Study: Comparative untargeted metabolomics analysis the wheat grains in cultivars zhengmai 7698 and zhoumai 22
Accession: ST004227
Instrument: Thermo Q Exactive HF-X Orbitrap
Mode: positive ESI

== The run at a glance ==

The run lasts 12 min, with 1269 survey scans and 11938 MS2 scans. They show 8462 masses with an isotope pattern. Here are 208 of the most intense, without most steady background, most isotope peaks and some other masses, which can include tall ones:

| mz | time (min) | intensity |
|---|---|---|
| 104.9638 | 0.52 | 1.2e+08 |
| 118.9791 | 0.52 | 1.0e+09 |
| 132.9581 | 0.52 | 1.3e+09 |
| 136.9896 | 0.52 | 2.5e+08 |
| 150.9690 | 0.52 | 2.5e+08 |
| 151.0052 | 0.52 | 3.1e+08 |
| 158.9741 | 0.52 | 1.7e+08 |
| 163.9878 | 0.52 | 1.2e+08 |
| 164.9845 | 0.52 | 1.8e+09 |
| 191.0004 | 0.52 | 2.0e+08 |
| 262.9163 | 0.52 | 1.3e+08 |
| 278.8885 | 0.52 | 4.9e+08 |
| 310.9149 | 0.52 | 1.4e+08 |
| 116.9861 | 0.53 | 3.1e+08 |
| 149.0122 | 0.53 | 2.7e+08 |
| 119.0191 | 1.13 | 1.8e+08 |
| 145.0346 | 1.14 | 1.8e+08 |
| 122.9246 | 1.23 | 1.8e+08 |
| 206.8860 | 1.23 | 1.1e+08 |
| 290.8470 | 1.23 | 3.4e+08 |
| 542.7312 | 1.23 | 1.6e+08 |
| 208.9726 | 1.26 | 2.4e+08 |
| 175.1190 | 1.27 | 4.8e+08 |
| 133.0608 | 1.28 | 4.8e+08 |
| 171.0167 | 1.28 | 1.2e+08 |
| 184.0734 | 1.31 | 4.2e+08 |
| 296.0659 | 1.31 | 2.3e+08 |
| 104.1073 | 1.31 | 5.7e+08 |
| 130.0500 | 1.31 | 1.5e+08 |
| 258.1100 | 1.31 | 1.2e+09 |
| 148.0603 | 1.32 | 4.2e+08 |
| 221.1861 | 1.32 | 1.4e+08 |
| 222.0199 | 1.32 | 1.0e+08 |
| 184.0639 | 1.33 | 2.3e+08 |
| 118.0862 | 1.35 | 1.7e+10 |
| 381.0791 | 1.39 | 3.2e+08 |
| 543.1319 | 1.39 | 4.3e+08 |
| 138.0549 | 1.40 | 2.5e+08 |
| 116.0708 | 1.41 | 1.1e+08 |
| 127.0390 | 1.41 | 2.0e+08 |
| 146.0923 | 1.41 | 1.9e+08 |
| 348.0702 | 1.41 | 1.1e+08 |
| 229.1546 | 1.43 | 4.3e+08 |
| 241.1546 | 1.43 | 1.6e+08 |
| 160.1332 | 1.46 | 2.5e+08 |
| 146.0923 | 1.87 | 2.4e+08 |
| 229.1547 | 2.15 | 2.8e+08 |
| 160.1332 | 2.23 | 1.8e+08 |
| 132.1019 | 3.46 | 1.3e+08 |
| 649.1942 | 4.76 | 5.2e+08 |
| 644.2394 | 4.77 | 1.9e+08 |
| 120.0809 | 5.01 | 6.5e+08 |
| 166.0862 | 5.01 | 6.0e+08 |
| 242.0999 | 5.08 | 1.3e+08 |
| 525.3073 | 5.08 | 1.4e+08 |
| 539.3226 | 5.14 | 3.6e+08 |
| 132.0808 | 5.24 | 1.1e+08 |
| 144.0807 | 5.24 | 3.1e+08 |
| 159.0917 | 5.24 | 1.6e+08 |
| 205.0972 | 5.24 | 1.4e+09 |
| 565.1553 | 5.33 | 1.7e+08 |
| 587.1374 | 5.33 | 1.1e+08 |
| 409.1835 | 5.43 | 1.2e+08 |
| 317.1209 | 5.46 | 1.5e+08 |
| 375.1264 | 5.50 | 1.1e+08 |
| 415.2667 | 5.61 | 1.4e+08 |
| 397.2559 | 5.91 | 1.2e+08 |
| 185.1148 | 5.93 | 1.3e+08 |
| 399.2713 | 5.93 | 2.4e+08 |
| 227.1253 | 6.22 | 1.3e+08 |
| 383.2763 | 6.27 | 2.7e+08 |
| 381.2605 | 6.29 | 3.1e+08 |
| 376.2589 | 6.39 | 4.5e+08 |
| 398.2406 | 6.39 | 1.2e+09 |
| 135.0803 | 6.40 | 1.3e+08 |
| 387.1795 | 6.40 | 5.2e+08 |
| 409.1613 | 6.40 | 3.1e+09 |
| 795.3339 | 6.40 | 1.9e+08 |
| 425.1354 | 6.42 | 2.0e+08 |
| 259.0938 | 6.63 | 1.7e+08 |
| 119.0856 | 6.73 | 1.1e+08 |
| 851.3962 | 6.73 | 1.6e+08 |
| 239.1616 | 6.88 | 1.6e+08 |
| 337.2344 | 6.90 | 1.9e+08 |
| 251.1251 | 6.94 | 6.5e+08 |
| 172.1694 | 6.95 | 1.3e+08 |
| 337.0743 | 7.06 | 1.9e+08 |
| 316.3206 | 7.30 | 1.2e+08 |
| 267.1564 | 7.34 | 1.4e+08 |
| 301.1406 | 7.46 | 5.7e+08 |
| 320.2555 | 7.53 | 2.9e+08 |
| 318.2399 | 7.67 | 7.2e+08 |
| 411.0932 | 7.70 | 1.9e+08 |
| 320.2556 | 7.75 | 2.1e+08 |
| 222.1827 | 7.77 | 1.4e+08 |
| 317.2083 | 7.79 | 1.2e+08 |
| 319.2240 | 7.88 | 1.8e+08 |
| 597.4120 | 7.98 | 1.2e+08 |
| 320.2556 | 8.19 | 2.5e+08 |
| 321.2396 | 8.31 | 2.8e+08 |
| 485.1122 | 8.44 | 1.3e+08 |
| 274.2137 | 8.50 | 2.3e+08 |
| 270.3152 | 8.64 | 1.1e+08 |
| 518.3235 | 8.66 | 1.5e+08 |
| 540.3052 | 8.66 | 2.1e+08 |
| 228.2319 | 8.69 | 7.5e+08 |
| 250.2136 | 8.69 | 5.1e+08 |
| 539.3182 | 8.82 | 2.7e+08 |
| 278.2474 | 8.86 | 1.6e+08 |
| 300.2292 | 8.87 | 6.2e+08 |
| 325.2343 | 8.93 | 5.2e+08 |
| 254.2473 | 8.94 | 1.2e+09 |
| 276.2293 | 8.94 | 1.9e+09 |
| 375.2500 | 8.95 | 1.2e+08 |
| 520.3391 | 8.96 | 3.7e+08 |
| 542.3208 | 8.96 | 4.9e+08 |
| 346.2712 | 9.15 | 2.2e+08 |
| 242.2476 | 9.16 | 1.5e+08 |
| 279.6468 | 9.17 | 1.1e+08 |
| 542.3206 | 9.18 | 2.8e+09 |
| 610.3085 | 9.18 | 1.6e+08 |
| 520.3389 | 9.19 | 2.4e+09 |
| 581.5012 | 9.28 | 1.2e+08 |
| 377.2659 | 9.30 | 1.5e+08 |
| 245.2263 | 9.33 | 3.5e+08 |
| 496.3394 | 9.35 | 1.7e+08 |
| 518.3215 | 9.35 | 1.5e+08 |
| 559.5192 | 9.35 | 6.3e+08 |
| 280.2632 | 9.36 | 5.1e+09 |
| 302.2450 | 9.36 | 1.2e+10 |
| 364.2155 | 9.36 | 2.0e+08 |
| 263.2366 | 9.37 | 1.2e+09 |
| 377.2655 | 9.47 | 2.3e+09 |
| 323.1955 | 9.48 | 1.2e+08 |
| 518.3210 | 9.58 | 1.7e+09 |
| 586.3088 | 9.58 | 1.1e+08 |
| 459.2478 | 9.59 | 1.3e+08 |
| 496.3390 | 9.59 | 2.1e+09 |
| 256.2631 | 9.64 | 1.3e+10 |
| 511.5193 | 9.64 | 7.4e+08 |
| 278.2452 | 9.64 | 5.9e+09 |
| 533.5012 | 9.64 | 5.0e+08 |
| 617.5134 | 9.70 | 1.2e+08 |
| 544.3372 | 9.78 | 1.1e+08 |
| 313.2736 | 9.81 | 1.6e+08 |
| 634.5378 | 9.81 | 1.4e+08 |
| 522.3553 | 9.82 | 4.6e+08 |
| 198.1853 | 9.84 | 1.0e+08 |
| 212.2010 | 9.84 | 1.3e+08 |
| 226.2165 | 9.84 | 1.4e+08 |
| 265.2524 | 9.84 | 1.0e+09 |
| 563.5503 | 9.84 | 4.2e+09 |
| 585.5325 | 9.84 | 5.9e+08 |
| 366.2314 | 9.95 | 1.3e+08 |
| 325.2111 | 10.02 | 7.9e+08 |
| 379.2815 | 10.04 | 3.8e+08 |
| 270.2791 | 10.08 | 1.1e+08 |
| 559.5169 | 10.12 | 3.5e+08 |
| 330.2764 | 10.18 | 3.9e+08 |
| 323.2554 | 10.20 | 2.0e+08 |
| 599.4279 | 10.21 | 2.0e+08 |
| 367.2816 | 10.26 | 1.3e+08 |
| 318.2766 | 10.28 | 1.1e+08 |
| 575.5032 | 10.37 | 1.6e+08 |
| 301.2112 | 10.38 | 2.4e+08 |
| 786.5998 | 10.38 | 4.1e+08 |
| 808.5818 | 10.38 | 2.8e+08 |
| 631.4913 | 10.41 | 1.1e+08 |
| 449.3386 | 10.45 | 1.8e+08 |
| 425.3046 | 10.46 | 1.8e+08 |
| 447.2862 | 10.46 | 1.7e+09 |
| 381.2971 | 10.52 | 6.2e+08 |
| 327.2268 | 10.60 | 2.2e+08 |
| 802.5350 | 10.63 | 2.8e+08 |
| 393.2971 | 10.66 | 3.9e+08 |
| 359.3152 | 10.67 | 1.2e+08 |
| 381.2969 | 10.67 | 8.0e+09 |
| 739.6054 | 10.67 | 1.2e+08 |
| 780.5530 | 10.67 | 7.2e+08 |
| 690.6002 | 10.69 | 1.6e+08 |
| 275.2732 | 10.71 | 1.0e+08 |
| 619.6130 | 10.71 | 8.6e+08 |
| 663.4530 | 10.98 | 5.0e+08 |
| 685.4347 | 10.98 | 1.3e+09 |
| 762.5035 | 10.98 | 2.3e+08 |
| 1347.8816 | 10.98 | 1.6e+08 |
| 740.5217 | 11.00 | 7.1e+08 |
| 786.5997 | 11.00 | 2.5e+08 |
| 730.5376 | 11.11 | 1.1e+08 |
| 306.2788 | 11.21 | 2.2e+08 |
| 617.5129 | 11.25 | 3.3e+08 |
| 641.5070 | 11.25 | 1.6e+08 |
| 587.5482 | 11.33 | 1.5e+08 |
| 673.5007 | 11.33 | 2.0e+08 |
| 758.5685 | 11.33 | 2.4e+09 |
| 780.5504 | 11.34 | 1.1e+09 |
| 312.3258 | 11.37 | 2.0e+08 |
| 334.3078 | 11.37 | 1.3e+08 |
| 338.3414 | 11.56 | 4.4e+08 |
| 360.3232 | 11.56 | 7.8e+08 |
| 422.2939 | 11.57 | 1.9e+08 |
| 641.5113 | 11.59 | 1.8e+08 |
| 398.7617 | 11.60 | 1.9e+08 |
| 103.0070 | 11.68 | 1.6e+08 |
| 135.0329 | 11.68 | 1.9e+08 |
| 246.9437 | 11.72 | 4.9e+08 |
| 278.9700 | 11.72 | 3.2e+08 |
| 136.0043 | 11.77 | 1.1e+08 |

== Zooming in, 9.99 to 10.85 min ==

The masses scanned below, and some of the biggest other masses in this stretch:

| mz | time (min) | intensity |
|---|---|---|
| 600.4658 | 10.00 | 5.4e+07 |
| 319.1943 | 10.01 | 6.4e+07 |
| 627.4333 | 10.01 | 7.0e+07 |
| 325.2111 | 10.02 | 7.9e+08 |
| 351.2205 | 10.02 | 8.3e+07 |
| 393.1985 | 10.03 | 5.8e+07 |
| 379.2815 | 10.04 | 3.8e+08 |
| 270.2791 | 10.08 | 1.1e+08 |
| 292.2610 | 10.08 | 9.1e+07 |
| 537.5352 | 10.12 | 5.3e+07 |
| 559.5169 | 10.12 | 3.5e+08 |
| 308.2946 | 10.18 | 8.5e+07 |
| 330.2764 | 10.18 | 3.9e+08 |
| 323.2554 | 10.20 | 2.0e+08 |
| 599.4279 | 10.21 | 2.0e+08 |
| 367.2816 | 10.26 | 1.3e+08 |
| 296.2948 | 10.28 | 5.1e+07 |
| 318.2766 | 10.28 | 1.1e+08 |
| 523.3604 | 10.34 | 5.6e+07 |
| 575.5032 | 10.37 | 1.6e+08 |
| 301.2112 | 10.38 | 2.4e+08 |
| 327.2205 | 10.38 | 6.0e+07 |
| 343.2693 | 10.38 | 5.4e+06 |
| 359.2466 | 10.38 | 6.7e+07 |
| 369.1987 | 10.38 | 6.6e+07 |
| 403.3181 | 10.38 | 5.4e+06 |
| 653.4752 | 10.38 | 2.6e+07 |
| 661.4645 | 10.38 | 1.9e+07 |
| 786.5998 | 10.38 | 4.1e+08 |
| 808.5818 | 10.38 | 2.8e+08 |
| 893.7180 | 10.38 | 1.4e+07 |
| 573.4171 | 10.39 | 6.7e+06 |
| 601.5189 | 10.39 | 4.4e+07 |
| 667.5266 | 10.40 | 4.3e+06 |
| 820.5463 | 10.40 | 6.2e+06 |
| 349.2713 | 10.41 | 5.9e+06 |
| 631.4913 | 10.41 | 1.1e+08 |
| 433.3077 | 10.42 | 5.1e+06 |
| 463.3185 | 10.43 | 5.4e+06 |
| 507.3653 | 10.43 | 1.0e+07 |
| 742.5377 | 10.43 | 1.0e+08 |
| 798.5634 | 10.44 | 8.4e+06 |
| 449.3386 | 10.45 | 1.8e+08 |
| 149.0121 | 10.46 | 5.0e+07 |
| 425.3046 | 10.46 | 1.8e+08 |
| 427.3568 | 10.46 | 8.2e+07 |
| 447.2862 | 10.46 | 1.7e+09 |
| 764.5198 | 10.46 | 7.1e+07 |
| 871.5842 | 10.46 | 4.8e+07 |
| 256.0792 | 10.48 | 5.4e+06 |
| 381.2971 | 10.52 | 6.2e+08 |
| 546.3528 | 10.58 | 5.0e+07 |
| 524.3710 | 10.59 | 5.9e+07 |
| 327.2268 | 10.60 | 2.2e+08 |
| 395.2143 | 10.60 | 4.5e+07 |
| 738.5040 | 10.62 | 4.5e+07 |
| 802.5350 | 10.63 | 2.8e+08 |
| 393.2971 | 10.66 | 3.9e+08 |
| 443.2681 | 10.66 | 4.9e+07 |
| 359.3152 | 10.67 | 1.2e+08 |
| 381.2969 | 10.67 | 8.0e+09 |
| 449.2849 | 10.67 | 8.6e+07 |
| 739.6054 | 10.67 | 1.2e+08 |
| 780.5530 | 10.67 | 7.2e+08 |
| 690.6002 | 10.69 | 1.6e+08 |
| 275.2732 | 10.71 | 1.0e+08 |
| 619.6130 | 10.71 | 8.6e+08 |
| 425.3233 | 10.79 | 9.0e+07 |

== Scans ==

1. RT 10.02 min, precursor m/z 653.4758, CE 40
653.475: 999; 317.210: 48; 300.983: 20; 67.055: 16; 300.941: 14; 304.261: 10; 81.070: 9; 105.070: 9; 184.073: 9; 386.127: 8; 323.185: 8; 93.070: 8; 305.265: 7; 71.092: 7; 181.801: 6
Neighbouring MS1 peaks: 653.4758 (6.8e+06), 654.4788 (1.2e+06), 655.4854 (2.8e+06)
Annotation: Ion formula probably C39H66NaO6+. Another ion of the same compound would help confirm this. Confidence 0.65.
Assigned peaks: 67.055: C5H7+ | 81.070: C6H9+ | 93.070: C7H9+ | 105.070: C8H9+ | 317.210: C18H30NaO3+ | 653.475: C39H66NaO6+ (precursor)

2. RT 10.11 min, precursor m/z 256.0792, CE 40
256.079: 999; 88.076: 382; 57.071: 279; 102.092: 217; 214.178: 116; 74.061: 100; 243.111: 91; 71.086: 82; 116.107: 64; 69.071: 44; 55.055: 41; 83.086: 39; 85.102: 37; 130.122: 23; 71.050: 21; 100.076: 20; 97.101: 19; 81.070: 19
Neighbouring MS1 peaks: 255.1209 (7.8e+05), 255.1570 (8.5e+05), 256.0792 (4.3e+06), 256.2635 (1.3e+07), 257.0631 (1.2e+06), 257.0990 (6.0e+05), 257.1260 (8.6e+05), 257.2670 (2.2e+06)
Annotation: Tentative formulas, best first: C15H14NOS+ 0.58; C9H15NNaO6+ 0.41. The first would be C15H13NOS as [M+H]+. Under C15H14NOS+: assigned ions: 81.070 C6H9+, 74.061 C3H8NO+, 71.050 C4H7O+, 69.071 C5H9+, 55.055 C4H7+. The spectrum may be mixed.

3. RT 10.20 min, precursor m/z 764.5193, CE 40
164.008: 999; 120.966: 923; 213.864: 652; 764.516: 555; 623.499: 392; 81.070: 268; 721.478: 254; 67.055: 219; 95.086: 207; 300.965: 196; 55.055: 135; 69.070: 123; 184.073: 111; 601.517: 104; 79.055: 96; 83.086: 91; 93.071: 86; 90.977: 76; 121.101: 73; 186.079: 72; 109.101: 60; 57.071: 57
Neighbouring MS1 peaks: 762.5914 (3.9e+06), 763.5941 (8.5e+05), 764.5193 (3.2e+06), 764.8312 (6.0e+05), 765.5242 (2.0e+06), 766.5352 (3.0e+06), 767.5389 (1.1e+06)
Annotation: Small ions: 121.101 C9H13+, 109.101 C8H13+, 95.086 C7H11+, 93.071 C7H9+, 83.086 C6H11+, 81.070 C6H9+, 79.055 C6H7+, 69.070 C5H9+, 67.055 C5H7+, 57.071 C4H9+, 55.055 C4H7+.

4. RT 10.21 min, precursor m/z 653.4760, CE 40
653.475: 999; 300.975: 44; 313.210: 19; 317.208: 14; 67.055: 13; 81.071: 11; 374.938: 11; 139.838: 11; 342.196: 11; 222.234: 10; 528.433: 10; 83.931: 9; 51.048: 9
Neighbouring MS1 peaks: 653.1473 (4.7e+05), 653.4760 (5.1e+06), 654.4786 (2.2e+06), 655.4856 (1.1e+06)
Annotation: Small ions: 81.071 C6H9+, 67.055 C5H7+.

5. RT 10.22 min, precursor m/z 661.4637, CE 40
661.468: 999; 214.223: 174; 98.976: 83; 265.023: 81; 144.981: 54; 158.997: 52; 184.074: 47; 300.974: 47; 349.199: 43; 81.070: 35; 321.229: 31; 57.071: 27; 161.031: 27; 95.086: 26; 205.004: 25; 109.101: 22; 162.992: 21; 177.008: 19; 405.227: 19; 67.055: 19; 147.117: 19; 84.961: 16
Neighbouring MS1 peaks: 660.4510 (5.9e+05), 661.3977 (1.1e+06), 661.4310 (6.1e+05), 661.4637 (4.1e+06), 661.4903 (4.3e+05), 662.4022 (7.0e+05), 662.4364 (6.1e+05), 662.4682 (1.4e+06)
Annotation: Ion C37H66NaO8+, likely [M+Na]+ of C37H66O8; structure open.

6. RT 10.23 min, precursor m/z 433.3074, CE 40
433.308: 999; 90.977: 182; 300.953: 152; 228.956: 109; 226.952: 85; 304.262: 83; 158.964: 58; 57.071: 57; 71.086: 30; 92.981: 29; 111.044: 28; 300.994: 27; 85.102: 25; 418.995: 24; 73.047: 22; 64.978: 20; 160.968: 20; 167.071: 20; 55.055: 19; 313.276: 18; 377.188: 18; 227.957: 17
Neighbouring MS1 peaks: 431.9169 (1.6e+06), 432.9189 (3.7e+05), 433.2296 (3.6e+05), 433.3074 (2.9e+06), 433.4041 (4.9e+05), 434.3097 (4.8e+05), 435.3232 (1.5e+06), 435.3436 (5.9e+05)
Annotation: Small ions: 85.102 C6H13+, 71.086 C5H11+, 57.071 C4H9+, 55.055 C4H7+.

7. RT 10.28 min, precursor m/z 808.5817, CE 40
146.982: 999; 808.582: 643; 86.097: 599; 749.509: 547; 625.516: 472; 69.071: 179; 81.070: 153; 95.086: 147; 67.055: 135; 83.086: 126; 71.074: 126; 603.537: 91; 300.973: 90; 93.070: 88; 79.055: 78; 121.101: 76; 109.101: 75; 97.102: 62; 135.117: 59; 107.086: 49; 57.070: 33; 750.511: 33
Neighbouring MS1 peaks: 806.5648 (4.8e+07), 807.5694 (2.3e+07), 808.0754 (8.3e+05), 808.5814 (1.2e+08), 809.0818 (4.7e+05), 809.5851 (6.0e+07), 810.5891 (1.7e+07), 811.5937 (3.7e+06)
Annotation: Ion formula probably C44H84NNaO8P+. Confidence 0.77.
Assigned peaks: 67.055: C5H7+ | 69.071: C5H9+ | 79.055: C6H7+ | 81.070: C6H9+ | 83.086: C6H11+ | 86.097: C5H12N+ | 93.070: C7H9+ | 95.086: C7H11+ | 97.102: C7H13+ | 107.086: C8H11+ | 109.101: C8H13+ | 121.101: C9H13+ | 135.117: C10H15+ | 146.982: C2H5NaO4P+ | 749.509: C41H75NaO8P+ | 808.582: C44H84NNaO8P+ (precursor)

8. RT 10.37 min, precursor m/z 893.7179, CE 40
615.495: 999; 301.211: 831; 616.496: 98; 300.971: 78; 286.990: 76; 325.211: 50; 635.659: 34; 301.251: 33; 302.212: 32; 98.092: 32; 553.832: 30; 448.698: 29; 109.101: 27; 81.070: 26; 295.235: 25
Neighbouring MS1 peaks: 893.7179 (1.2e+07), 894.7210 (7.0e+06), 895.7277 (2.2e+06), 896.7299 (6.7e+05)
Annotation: Ion formula probably C55H98NaO7+.
Assigned peaks: 615.495: C37H68NaO5+

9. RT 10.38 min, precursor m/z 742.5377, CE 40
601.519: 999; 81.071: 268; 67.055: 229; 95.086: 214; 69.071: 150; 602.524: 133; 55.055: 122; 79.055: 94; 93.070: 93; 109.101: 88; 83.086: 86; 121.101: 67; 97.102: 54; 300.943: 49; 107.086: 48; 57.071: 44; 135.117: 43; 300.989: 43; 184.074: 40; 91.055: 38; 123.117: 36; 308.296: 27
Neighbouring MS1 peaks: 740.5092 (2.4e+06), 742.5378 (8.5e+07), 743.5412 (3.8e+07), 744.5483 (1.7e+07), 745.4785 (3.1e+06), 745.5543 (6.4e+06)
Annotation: Level 3: PE 36:3 | C41H76NO8P | [M+H]+.
Assigned peaks: 55.055: C4H7+ | 57.071: C4H9+ | 67.055: C5H7+ | 69.071: C5H9+ | 79.055: C6H7+ | 81.071: C6H9+ | 83.086: C6H11+ | 93.070: C7H9+ | 95.086: C7H11+ | 97.102: C7H13+ | 107.086: C8H11+ | 109.101: C8H13+ | 121.101: C9H13+ | 135.117: C10H15+ | 601.519: C39H69O4+

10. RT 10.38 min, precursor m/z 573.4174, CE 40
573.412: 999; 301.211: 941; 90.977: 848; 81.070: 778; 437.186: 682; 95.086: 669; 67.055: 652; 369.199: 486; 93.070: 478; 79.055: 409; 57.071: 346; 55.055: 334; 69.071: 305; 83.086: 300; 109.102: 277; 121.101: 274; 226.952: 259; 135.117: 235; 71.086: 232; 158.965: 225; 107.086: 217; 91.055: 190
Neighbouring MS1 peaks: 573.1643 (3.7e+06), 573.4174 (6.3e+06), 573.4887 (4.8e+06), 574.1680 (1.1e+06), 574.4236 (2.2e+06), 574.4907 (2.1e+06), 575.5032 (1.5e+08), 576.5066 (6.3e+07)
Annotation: Small ions: 135.117 C10H15+, 121.101 C9H13+, 109.102 C8H13+, 107.086 C8H11+, 95.086 C7H11+, 93.070 C7H9+, 91.055 C7H7+, 83.086 C6H11+, 81.070 C6H9+, 79.055 C6H7+, 71.086 C5H11+, 69.071 C5H9+, 67.055 C5H7+, 57.071 C4H9+, 55.055 C4H7+. The spectrum may be mixed.

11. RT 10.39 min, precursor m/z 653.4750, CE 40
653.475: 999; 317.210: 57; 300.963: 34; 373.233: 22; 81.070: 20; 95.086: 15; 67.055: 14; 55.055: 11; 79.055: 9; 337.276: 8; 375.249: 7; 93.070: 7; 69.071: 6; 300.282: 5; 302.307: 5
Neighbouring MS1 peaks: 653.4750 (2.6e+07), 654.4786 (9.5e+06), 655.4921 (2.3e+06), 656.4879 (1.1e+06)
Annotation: Ion formula probably C39H66NaO6+.
Assigned peaks: 55.055: C4H7+ | 67.055: C5H7+ | 69.071: C5H9+ | 79.055: C6H7+ | 81.070: C6H9+ | 93.070: C7H9+ | 95.086: C7H11+ | 317.210: C18H30NaO3+ | 337.276: C21H37O3+ | 653.475: C39H66NaO6+ (precursor)

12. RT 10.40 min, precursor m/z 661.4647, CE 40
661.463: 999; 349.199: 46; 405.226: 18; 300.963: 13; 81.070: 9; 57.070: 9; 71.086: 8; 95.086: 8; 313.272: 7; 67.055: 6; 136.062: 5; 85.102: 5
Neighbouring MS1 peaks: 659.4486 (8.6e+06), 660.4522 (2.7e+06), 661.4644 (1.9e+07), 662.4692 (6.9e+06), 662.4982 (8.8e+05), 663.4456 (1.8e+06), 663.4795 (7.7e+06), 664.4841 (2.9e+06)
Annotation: Ion C37H66NaO8+, likely [M+Na]+ of C37H66O8; structure open. Confidence 0.95.
Ranked candidates for C37H66O8 [M+Na]+: CCCCCCCCCCCCCCCC(=O)OCC(O)COC(=O)CC=CCC1C(O)CC(O)C1C=CC(O)CCCCC (0.07) | CCCCCC(O)C=CC1C(O)CC(O)C1CC=CCC(=O)OCC(O)COC(=O)CCCCCCCCCCCCC(C)C (0.06) | other (0.87)
Assigned peaks: 57.070: C4H9+ | 67.055: C5H7+ | 71.086: C5H11+ | 81.070: C6H9+ | 85.102: C6H13+ | 95.086: C7H11+ | 349.199: C18H30NaO5+ | 405.226: C21H34NaO6+ | 661.463: C37H66NaO8+ (precursor)

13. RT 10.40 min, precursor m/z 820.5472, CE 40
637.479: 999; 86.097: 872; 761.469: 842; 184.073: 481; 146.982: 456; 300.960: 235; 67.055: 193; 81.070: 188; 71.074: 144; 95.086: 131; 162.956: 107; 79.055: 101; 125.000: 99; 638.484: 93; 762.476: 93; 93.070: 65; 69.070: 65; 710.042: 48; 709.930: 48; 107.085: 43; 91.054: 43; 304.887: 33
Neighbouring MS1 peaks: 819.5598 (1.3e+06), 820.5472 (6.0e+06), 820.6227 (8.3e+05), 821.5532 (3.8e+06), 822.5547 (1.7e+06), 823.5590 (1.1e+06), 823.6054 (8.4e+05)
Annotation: Ion C44H80NNaO9P+, likely [M+Na]+ of C44H80NO9P; structure open. Confidence 0.74.
Assigned peaks: 67.055: C5H7+ | 69.070: C5H9+ | 79.055: C6H7+ | 81.070: C6H9+ | 86.097: C5H12N+ | 91.054: C7H7+ | 93.070: C7H9+ | 95.086: C7H11+ | 107.085: C8H11+ | 146.982: C2H5NaO4P+

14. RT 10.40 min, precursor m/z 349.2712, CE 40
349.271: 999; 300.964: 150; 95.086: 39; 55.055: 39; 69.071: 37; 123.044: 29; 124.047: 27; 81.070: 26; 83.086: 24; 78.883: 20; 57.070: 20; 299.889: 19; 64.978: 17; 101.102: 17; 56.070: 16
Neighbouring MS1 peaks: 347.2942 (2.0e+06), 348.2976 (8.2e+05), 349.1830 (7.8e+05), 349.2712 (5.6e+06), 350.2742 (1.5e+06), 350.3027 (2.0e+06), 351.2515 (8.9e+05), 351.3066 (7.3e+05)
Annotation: Ion formula C20H38NaO3+; adduct and structure open. Another ion of the same compound would help confirm this.

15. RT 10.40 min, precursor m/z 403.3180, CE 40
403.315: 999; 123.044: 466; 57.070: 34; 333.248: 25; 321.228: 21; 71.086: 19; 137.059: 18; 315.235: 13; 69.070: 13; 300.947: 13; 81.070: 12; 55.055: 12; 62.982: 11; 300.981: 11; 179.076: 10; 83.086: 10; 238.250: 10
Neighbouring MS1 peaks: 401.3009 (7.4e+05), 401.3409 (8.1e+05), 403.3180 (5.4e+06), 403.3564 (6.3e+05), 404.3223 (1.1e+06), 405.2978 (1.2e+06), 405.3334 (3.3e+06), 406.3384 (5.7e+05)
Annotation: Small ions: 57.070 C4H9+. Tentative formulas, best first: C24H44NaO3+ 0.13.

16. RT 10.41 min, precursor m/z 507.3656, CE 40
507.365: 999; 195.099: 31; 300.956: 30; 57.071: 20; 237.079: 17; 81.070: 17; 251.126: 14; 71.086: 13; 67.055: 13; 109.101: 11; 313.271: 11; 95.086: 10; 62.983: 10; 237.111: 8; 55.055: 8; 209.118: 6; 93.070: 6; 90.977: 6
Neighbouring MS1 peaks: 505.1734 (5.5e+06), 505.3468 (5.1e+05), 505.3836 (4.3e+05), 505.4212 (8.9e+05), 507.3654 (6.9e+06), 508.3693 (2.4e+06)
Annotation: Ion formula probably C28H52NaO6+.
Assigned peaks: 55.055: C4H7+ | 57.071: C4H9+ | 67.055: C5H7+ | 71.086: C5H11+ | 81.070: C6H9+ | 93.070: C7H9+ | 95.086: C7H11+ | 109.101: C8H13+ | 195.099: C9H16NaO3+ | 209.118: C12H17O3+ | 237.111: C11H18NaO4+ | 251.126: C12H20NaO4+ | 507.365: C28H52NaO6+ (precursor)

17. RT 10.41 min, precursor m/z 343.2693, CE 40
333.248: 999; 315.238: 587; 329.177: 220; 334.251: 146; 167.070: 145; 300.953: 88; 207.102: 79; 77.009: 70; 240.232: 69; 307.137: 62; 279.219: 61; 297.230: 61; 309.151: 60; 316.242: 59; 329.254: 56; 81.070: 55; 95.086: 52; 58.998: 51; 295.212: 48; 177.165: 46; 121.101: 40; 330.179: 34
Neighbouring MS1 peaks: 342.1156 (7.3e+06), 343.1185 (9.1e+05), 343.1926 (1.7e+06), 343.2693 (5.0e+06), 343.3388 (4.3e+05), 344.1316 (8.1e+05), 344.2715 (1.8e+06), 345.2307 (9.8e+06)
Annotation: Losses from the precursor: C2H4 to 315.238. Small ions: 95.086 C7H11+, 81.070 C6H9+.

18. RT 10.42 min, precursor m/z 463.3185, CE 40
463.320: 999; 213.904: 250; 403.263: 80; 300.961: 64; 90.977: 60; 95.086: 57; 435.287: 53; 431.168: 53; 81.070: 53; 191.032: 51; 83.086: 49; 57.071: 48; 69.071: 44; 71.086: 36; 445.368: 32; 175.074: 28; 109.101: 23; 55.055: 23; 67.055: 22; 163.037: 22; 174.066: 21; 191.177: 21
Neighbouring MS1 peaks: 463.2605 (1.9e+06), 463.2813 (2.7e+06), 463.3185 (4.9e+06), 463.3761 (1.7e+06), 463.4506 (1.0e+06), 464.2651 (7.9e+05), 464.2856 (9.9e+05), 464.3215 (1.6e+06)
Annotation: Small ions: 109.101 C8H13+, 95.086 C7H11+, 83.086 C6H11+, 81.070 C6H9+, 71.086 C5H11+, 69.071 C5H9+, 67.055 C5H7+, 57.071 C4H9+, 55.055 C4H7+. The spectrum may be mixed.

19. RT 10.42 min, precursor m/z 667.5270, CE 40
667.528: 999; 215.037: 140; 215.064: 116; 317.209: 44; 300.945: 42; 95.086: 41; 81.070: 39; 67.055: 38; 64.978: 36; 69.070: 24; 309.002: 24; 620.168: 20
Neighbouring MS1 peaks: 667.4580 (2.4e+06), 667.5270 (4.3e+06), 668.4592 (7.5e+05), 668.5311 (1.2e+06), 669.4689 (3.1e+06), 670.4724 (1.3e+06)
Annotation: Small ions: 95.086 C7H11+, 81.070 C6H9+, 69.070 C5H9+, 67.055 C5H7+.

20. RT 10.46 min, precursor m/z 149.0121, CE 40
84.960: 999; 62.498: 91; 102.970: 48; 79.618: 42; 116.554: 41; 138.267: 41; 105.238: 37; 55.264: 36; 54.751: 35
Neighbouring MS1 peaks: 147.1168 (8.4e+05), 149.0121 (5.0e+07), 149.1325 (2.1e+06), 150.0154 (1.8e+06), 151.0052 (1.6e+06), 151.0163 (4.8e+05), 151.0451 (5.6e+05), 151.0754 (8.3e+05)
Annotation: Likely calcium adduct ion: CaC3H9O4+. Confidence 0.96.

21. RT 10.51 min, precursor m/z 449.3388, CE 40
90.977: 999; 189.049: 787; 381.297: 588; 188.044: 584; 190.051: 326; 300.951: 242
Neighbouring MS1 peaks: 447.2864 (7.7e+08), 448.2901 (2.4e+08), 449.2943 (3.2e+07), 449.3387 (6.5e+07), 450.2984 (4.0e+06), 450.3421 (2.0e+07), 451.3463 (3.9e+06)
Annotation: Ion formula C29H46NaO2+; adduct and structure open. Another ion of the same compound would help confirm this.

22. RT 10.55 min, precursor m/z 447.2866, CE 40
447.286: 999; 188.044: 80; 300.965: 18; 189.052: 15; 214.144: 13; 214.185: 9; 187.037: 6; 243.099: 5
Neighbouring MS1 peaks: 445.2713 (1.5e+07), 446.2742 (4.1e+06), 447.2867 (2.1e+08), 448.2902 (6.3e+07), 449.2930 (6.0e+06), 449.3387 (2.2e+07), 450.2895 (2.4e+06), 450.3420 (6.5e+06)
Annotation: Ion C28H40NaO3+, likely [M+Na]+ of C28H40O3; structure open. Confidence 0.80.
Ranked candidates for C28H40O3 [M+Na]+: COC1=CC(=O)C(C)=C(CC=C(C)CCC=C(C)CCC=C(C)CCC=C(C)C)C1=O (0.26) | other (0.74)
Assigned peaks: 187.037: C9H8NaO3+ | 188.044: C9H9NaO3+• | 189.052: C9H10NaO3+ | 243.099: C13H16NaO3+ | 447.286: C28H40NaO3+ (precursor)

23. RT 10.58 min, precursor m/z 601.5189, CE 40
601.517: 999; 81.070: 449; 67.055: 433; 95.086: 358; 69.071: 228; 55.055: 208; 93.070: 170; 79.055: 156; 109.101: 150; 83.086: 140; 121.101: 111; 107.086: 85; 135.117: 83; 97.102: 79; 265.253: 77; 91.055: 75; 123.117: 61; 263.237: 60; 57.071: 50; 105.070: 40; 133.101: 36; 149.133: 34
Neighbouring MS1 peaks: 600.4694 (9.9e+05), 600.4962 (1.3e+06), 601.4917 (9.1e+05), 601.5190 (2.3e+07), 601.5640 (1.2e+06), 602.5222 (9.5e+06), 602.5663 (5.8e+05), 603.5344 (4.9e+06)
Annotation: This mass peaks at the same time as that of scan 9, which has this ion among its fragments, so it may be a piece formed before the scan. From this scan alone: Ion formula C39H69O4+; adduct and structure open. Confidence 0.99.
Assigned peaks: 55.055: C4H7+ | 57.071: C4H9+ | 67.055: C5H7+ | 69.071: C5H9+ | 79.055: C6H7+ | 81.070: C6H9+ | 83.086: C6H11+ | 91.055: C7H7+ | 93.070: C7H9+ | 95.086: C7H11+ | 97.102: C7H13+ | 105.070: C8H9+ | 107.086: C8H11+ | 109.101: C8H13+ | 121.101: C9H13+ | 123.117: C9H15+ | 133.101: C10H13+ | 135.117: C10H15+ | 149.133: C11H17+ | 263.237: C18H31O+ | 265.253: C18H33O+ | 601.517: C39H69O4+ (precursor)

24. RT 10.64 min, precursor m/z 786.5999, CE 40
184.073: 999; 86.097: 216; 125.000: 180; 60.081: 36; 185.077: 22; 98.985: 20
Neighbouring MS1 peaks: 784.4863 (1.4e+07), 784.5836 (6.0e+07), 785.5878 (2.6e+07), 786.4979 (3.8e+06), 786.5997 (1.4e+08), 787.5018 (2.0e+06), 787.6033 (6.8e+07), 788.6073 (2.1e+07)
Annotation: Level 3: PC 36:2 | C44H84NO8P | [M+H]+.
Assigned peaks: 86.097: C5H12N+ | 125.000: C2H6O4P+ | 184.073: C5H15NO4P+

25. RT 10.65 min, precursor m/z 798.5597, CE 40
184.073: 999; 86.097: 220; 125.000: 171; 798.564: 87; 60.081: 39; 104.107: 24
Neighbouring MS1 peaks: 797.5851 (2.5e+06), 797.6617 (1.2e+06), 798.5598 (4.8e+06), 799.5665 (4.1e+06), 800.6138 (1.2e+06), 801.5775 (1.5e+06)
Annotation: This mass peaks at the same time as that of scan 13, and together they fit one molecule, C44H80NO9P, as [M+Na]+ there and [M+H]+ here. [M+H]+ of PC 36:4;O, C44H80NO9P. Confidence 0.96.
Assigned peaks: 86.097: C5H12N+ | 125.000: C2H6O4P+ | 184.073: C5H15NO4P+ | 798.564: C44H81NO9P+ (precursor)

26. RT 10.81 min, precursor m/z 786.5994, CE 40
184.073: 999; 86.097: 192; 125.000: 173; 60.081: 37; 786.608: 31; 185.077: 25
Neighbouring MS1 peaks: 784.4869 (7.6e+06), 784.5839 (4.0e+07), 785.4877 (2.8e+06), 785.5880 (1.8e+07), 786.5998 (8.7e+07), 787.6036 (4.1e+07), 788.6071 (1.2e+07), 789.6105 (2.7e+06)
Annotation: Fragments are those of a phosphatidylcholine. Mass fits PC 36:2, C44H84NO8P, as [M+H]+. Sum composition; the individual chains are not resolved.
Assigned peaks: 86.097: C5H12N+ | 125.000: C2H6O4P+ | 184.073: C5H15NO4P+ | 786.608: C44H85NO8P+ (precursor)

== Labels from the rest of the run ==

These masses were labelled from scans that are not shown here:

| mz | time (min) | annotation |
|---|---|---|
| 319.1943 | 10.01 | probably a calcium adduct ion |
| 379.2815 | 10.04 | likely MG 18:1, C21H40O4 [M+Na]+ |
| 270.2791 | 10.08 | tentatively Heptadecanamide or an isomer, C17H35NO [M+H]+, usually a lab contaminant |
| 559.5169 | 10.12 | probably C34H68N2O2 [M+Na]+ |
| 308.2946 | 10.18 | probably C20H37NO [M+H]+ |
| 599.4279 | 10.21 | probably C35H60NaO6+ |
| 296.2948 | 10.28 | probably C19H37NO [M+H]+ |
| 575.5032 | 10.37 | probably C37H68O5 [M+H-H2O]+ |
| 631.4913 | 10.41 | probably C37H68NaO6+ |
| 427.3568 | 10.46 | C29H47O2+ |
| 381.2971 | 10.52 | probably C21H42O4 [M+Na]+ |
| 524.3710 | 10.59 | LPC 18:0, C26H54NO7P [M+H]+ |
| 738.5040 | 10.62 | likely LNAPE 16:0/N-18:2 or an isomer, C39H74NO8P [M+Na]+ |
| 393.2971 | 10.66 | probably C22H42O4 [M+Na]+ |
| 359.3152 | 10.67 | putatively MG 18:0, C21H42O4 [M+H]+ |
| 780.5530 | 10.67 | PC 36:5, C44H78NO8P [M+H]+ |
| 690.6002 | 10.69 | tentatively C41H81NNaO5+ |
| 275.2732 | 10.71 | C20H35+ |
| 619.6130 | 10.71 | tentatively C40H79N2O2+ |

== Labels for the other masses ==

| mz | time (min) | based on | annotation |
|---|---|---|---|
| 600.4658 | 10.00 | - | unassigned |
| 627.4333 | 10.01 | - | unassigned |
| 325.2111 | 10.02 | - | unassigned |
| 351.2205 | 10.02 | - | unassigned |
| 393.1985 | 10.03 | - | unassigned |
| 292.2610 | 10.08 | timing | probably [M+Na]+ of the molecule that gives 270.2791 (tentatively Heptadecanamide or an isomer), usually a lab contaminant |
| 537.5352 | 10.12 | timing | probably [M+H]+ of the molecule that gives 559.5169 (C34H68N2O2) |
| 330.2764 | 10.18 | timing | probably [M+Na]+ of the molecule that gives 308.2946 (C20H37NO) |
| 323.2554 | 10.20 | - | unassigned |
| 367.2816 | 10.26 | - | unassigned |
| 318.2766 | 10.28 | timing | probably [M+Na]+ of the molecule that gives 296.2948 (C19H37NO) |
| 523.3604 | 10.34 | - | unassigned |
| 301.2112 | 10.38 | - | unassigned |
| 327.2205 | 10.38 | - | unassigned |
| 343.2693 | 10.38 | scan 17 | unassigned |
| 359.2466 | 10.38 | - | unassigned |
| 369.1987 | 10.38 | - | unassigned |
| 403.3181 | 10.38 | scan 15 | unassigned |
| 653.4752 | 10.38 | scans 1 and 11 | tentatively C39H66NaO6+ |
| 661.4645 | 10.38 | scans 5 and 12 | probably C37H66O8 [M+Na]+ |
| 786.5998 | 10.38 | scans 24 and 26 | PC 36:2, C44H84NO8P [M+H]+ |
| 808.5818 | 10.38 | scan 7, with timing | probably [M+Na]+ of the molecule that gives 786.5998 (PC 36:2) |
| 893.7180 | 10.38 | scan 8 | tentatively C55H98NaO7+ |
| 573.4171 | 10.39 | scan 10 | unassigned |
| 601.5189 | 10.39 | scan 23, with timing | C39H69O4+, probably an in-source fragment of the molecule that gives 742.5377 (PE 36:3) |
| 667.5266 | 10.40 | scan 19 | unassigned |
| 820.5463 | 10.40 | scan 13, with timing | probably [M+Na]+ of the molecule that gives 798.5634 (PC 36:4;O) |
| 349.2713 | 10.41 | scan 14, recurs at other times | probably C20H38NaO3+ (perhaps background, or a peak's tail) |
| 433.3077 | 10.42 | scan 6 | unassigned |
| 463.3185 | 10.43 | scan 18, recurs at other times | unassigned (perhaps background, or a peak's tail) |
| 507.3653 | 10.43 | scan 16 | tentatively C28H52NaO6+ |
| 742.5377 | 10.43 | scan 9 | PE 36:3, C41H76NO8P [M+H]+ |
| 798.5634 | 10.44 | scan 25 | PC 36:4;O, C44H80NO9P [M+H]+ |
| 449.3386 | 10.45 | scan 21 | probably C29H46NaO2+ |
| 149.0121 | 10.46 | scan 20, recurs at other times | probably a calcium adduct ion (perhaps background, or a peak's tail) |
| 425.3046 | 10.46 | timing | probably [M+H]+ of the molecule that gives 447.2862 (C28H40O3) |
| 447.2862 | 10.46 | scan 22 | probably C28H40O3 [M+Na]+ |
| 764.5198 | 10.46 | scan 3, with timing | probably [M+Na]+ of the molecule that gives 742.5377 (PE 36:3) |
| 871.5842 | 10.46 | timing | probably [2M+Na]+ of the molecule that gives 447.2862 (C28H40O3) |
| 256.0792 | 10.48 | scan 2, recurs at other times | unassigned (perhaps background, or a peak's tail) |
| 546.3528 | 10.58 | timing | probably [M+Na]+ of the molecule that gives 524.3710 (LPC 18:0) |
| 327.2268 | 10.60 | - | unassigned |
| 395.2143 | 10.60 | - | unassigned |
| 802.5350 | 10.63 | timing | probably [M+Na]+ of the molecule that gives 780.5530 (PC 36:5) |
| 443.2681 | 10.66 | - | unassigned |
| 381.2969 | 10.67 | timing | probably [M+Na]+ of the molecule that gives 359.3152 (putatively MG 18:0) |
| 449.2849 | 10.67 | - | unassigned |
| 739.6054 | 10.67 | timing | probably [2M+Na]+ of the molecule that gives 359.3152 (putatively MG 18:0) |
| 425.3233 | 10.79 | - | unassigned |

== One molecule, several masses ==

- At 10.08 min, 2 masses probably come from one molecule, tentatively Heptadecanamide or an isomer (C17H35NO), usually a lab contaminant: 270.2791 [M+H]+ and 292.2610 [M+Na]+.
- At 10.12 min, 2 masses probably come from one molecule, C34H68N2O2: 559.5169 [M+Na]+ and 537.5352 [M+H]+.
- At 10.18 min, 2 masses probably come from one molecule, C20H37NO: 308.2946 [M+H]+ and 330.2764 [M+Na]+.
- At 10.28 min, 2 masses probably come from one molecule, C19H37NO: 296.2948 [M+H]+ and 318.2766 [M+Na]+.
- At 10.38 min, 2 masses probably come from one molecule, PC 36:2 (C44H84NO8P): 786.5998 [M+H]+ and 808.5818 [M+Na]+.
- At 10.43 min, 3 masses probably come from one molecule, PE 36:3 (C41H76NO8P): 742.5377 [M+H]+, 764.5198 [M+Na]+ and 601.5189 fragment.
- At 10.44 min, 2 masses probably come from one molecule, PC 36:4;O (C44H80NO9P): 798.5634 [M+H]+ and 820.5463 [M+Na]+.
- At 10.46 min, 3 masses probably come from one molecule, C28H40O3: 447.2862 [M+Na]+, 425.3046 [M+H]+ and 871.5842 [2M+Na]+.
- At 10.59 min, 2 masses probably come from one molecule, LPC 18:0 (C26H54NO7P): 524.3710 [M+H]+ and 546.3528 [M+Na]+.
- At 10.67 min, 2 masses probably come from one molecule, PC 36:5 (C44H78NO8P): 780.5530 [M+H]+ and 802.5350 [M+Na]+.
- At 10.67 min, 3 masses probably come from one molecule, putatively MG 18:0 (C21H42O4): 359.3152 [M+H]+, 381.2969 [M+Na]+ and 739.6054 [2M+Na]+.